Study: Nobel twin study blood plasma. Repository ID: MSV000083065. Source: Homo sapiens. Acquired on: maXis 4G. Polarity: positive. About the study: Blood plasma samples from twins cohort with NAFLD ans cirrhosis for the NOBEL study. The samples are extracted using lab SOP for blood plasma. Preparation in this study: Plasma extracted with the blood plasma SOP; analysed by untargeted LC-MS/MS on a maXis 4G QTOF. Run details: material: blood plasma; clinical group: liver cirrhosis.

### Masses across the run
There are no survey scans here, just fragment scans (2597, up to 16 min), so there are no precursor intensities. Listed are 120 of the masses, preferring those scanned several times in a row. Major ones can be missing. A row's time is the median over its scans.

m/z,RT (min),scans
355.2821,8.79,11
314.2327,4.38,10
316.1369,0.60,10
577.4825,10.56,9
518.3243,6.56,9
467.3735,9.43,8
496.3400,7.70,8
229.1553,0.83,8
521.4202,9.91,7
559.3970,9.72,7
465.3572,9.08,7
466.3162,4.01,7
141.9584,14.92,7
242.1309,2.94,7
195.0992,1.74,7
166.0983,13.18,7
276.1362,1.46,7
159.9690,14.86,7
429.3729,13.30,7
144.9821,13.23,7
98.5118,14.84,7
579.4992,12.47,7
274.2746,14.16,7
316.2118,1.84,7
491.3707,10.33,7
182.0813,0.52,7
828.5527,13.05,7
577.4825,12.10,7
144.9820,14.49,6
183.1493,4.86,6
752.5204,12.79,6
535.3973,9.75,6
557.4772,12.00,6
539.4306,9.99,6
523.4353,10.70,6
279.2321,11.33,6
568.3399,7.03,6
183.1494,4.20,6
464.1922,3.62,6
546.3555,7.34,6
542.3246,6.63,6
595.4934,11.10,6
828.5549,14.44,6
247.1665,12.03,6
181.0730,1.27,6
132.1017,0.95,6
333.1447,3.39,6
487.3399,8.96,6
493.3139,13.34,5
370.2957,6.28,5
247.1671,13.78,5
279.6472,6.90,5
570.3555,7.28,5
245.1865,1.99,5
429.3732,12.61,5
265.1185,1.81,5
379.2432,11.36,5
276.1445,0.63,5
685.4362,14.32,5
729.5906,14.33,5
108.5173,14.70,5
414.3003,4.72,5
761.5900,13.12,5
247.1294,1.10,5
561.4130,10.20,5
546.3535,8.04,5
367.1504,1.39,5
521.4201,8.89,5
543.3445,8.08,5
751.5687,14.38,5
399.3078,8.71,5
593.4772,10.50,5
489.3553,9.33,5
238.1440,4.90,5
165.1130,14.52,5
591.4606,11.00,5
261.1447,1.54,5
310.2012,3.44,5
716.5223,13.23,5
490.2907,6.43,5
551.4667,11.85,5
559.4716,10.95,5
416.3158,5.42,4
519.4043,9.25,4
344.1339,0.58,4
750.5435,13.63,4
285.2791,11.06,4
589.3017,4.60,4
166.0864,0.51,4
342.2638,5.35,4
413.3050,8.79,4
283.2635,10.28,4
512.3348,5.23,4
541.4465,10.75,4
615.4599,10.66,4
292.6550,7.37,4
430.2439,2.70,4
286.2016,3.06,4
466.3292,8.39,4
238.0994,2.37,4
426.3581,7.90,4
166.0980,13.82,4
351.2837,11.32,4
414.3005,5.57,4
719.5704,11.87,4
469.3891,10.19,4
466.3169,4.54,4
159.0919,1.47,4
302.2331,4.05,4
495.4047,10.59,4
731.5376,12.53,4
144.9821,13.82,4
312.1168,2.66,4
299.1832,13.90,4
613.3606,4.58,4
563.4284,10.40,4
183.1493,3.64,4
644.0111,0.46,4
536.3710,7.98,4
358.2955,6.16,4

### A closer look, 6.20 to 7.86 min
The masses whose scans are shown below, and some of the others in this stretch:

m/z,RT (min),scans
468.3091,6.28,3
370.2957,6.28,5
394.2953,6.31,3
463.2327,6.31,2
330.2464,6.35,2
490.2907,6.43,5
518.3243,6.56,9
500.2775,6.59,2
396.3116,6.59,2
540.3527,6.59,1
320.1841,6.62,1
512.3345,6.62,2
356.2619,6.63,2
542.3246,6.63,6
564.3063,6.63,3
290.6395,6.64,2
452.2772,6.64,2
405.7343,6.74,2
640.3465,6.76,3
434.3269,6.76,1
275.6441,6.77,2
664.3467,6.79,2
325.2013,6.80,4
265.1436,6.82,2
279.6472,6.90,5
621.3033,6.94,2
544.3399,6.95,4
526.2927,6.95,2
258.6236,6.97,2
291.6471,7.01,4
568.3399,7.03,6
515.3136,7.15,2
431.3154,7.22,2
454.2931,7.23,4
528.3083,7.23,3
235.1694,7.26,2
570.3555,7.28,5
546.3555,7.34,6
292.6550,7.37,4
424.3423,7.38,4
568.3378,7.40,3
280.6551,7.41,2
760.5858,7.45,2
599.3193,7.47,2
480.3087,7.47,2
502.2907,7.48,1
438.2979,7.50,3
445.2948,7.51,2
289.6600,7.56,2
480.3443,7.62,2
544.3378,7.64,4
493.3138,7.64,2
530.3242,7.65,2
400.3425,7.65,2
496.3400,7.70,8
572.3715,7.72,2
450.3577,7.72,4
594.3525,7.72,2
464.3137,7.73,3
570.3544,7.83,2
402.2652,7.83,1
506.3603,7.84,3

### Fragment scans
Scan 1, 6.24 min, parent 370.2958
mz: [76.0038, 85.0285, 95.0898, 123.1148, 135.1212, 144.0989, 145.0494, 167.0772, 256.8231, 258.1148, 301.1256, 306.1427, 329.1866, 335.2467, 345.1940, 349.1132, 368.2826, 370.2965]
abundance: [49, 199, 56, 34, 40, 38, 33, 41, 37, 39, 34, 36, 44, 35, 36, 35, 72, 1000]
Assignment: Tentative composition C21H40NO4+.

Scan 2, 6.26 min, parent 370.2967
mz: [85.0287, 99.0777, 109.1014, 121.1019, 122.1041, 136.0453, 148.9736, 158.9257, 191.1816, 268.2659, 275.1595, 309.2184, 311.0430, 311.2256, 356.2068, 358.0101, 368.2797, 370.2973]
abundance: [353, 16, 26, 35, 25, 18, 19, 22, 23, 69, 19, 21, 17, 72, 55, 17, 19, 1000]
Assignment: Small ions: 109.1014 C8H13+, 85.0287 C4H5O2+.

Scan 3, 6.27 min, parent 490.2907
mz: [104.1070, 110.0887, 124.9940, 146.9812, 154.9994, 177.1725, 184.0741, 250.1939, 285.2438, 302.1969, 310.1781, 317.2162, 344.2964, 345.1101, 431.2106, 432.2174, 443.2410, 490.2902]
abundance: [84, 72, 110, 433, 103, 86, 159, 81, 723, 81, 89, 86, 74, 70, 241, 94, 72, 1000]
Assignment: Tentatively the lipid LPC 14:0 (C22H46NO7P, [M+Na]+).

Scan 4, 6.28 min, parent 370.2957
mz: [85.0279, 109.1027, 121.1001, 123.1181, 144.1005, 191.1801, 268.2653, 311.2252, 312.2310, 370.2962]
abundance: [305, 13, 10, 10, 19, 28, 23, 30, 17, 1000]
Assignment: Composition C21H40NO4+; not identified further. A better scan would help confirm this.

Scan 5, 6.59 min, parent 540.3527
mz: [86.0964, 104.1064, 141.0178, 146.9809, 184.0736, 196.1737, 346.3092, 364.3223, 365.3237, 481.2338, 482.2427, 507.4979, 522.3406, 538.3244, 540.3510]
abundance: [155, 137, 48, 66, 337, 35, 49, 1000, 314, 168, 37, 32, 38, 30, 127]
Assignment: Small ions: 104.1064 C5H14NO+, 86.0964 C5H12N+.

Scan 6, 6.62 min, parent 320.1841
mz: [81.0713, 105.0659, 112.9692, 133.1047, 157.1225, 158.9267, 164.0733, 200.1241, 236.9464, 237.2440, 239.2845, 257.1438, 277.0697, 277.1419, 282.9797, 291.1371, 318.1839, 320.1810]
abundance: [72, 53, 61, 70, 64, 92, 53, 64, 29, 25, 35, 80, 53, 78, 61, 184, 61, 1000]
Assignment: Small ions: 157.1225 C9H17O2+, 105.0659 C3H9N2O2+.

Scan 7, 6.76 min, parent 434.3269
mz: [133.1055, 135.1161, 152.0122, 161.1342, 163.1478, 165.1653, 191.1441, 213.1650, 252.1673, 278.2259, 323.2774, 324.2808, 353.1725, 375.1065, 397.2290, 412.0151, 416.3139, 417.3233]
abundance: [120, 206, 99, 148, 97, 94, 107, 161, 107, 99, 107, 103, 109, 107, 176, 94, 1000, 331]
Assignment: Composition C26H44NO4+; not identified further. Likely class: Steroids and steroid derivatives.
Candidates for C26H43NO4 [M+H]+, with the chance of each:
- Glycolithocholic acid, CC(CCC(=O)NCC(=O)O)C1CCC2C3CCC4CC(O)CCC4(C)C3CCC12C 0.10
- none of these 0.90

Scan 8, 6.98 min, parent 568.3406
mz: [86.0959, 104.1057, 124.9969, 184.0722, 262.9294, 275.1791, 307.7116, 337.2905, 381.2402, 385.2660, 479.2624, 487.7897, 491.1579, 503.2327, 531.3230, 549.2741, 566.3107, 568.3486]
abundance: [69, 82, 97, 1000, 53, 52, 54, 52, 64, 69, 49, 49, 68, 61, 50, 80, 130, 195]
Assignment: Level 3: LPC 22:6 | C30H50NO7P | [M+H]+.

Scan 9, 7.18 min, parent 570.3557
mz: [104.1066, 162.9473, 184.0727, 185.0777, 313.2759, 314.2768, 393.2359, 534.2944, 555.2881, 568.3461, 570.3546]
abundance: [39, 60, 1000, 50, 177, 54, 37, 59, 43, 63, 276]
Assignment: [M+H]+ of LPC 22:5, C30H52NO7P (rule-based lipid annotation).

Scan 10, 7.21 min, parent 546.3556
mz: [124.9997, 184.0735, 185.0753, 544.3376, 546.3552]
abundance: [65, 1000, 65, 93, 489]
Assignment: Lipid: LPC 20:3 (C28H52NO7P, [M+H]+).

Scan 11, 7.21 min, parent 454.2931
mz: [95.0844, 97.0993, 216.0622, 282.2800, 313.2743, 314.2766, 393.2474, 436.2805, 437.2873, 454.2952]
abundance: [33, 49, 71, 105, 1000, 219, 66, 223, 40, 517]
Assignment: Level 3: LPE 16:0 | C21H44NO7P | [M+H]+.

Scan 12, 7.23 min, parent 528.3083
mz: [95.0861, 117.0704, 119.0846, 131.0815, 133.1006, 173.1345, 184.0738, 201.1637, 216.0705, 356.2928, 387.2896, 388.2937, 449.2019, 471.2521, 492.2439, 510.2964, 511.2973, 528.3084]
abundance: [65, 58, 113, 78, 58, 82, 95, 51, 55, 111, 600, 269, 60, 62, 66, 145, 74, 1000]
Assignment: Composition C27H47NO7P+; not identified further. Likely class: Glycerophospholipids.

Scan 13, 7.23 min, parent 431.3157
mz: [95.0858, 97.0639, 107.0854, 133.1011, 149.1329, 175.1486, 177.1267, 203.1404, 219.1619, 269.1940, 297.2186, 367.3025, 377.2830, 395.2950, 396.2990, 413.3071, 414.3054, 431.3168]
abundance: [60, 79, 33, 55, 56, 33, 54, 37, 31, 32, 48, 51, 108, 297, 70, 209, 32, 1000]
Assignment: Composition C27H43O4+; not identified further.

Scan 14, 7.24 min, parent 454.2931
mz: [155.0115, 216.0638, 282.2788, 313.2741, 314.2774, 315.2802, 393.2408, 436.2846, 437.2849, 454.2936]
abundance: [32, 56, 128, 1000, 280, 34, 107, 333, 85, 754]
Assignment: lysophosphatidylethanolamine; LPE 16:0; C21H44NO7P; [M+H]+.

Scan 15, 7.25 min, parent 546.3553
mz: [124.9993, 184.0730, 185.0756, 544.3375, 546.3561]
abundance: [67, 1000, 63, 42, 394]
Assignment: Composition C28H53NO7P+; not identified further. Likely class: Glycerophospholipids.

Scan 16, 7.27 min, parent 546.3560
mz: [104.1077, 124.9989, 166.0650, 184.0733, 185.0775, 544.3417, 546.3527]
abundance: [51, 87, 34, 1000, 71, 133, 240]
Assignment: Fragments are those of a lysophosphatidylcholine. Mass fits LPC 20:3, C28H52NO7P, as [M+H]+.

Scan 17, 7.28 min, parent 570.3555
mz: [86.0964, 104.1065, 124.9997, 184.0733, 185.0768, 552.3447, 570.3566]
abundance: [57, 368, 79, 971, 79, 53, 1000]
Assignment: Fragments are those of a lysophosphatidylcholine. Mass fits LPC 22:5, C30H52NO7P, as [M+H]+.

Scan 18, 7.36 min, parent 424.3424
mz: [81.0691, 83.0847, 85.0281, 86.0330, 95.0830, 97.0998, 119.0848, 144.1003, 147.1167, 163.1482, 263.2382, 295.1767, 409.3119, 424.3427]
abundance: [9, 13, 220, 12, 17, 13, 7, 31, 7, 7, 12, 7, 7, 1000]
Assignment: Composition C25H46NO4+; not identified further. Likely class: Fatty Acyls.

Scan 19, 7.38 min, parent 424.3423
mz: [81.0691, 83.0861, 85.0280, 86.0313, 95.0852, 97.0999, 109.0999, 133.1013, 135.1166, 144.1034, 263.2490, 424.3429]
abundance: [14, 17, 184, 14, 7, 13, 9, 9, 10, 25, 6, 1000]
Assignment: Composition C25H46NO4+; not identified further. Likely class: Fatty Acyls.

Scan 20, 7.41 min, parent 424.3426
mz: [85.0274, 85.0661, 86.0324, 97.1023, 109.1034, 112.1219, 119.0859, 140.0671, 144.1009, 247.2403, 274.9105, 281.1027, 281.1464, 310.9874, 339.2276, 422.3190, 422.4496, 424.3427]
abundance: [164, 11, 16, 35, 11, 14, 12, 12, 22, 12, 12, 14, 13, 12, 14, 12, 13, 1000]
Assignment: Composition C25H46NO4+; not identified further. Likely class: Fatty Acyls.

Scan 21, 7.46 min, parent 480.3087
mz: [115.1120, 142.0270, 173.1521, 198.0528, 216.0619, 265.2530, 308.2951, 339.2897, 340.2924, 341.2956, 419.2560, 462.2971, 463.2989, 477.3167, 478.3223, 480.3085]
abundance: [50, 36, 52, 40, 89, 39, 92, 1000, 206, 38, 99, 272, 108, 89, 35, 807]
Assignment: [M+H]+ of LPE 18:1, C23H46NO7P (rule-based lipid annotation).

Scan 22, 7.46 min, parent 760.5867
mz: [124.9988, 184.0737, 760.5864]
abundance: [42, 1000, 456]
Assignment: [M+H]+ of PC 34:1, C42H82NO8P (rule-based lipid annotation).

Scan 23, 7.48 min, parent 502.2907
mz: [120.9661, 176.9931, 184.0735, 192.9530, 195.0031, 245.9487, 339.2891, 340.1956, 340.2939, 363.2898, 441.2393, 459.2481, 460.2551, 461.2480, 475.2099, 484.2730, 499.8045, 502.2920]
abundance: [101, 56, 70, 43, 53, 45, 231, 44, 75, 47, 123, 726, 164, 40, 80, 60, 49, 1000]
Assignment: Appears at about the same time as scan 21, and together they fit one molecule, C23H46NO7P, as [M+H]+ there and [M+Na]+ here. The ion is then C23H46NNaO7P+.

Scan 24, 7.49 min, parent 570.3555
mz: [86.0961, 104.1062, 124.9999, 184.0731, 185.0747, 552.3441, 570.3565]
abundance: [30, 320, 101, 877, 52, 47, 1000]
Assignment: lysophosphatidylcholine; LPC 22:5; C30H52NO7P; [M+H]+.

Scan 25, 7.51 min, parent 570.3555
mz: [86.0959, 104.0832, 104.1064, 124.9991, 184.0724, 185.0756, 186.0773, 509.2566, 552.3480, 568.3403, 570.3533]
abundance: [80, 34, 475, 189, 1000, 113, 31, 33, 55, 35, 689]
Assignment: LPC 22:5, C30H52NO7P, [M+H]+; lysophosphatidylcholine by its class-specific fragments.

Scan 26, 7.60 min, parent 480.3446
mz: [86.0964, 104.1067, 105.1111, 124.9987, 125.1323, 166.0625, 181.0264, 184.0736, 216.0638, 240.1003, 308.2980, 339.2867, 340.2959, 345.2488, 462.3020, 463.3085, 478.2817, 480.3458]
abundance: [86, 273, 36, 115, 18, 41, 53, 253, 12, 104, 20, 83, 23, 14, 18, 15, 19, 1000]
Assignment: Likely formula C24H50NO6P ([M+H]+, ion C24H51NO6P+). Likely class: Glycerophospholipids.

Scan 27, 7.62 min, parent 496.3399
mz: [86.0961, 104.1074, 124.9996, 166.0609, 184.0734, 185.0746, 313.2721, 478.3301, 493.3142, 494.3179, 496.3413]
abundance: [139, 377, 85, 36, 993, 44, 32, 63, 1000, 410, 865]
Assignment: [M+H]+ of LPC 16:0, C24H50NO7P (rule-based lipid annotation).

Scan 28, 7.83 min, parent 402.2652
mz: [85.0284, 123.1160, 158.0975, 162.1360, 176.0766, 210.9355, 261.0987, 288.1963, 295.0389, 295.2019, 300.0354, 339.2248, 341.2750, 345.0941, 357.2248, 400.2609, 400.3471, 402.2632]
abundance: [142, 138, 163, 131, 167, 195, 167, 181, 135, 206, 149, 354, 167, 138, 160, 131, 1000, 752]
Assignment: Small ions: 85.0284 C4H5O2+.

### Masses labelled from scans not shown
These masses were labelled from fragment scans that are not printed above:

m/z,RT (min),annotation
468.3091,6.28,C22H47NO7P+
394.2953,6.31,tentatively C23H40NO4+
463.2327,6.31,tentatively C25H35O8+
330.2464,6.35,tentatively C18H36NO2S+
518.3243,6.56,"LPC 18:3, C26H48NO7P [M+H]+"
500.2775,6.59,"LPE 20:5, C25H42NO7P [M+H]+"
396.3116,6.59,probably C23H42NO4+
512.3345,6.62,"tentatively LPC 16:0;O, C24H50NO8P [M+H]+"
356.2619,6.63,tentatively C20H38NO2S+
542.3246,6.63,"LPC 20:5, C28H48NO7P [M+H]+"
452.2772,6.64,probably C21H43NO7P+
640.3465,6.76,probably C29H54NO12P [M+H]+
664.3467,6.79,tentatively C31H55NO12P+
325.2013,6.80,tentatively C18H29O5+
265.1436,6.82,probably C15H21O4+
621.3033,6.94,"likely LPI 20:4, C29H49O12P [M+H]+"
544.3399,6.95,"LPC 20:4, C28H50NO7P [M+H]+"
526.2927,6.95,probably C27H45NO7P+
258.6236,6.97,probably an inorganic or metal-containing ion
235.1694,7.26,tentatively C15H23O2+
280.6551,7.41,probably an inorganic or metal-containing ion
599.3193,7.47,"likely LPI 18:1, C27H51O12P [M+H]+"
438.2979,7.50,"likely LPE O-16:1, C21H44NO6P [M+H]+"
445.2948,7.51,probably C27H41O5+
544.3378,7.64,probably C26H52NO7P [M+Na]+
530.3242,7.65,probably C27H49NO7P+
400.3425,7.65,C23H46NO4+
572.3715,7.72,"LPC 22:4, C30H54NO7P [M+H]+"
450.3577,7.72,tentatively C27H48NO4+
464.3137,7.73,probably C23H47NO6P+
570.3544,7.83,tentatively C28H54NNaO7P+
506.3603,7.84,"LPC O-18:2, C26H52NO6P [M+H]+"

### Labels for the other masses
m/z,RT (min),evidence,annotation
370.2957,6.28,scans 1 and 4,tentatively C21H40NO4+
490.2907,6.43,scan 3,"tentatively LPC 14:0, C22H46NO7P [M+Na]+"
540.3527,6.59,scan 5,unassigned
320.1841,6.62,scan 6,unassigned
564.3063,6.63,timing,probably [M+Na]+ of the molecule that gives 542.3246 (LPC 20:5)
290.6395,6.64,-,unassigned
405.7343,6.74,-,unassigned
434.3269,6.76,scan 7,C26H44NO4+
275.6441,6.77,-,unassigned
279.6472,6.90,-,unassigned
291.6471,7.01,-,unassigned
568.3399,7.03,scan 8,"LPC 22:6, C30H50NO7P [M+H]+"
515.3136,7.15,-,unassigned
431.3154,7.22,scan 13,C27H43O4+
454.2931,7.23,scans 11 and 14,"LPE 16:0, C21H44NO7P [M+H]+"
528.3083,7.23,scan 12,C27H47NO7P+
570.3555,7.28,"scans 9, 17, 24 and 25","LPC 22:5, C30H52NO7P [M+H]+"
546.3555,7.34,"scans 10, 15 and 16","LPC 20:3, C28H52NO7P [M+H]+"
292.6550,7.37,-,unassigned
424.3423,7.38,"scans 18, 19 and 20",C25H46NO4+
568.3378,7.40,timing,probably [M+Na]+ of the molecule that gives 546.3555 (LPC 20:3)
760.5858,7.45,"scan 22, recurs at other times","PC 34:1, C42H82NO8P [M+H]+ (perhaps background, or a peak's tail)"
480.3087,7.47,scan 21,"LPE 18:1, C23H46NO7P [M+H]+"
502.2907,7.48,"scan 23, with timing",probably [M+Na]+ of the molecule that gives 480.3087 (LPE 18:1)
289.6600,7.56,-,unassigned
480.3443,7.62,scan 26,probably C24H50NO6P [M+H]+
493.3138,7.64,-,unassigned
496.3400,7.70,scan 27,"LPC 16:0, C24H50NO7P [M+H]+"
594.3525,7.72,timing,probably [M+Na]+ of the molecule that gives 572.3715 (LPC 22:4)
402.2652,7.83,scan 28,unassigned

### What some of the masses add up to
- At 6.63 min, 2 masses probably come from one molecule, LPC 20:5 (C28H48NO7P): 542.3246 [M+H]+ and 564.3063 [M+Na]+.
- At 7.34 min, 2 masses probably come from one molecule, LPC 20:3 (C28H52NO7P): 546.3555 [M+H]+ and 568.3378 [M+Na]+.
- At 7.47 min, 2 masses probably come from one molecule, LPE 18:1 (C23H46NO7P): 480.3087 [M+H]+ and 502.2907 [M+Na]+.
- At 7.72 min, 2 masses probably come from one molecule, LPC 22:4 (C30H54NO7P): 572.3715 [M+H]+ and 594.3525 [M+Na]+.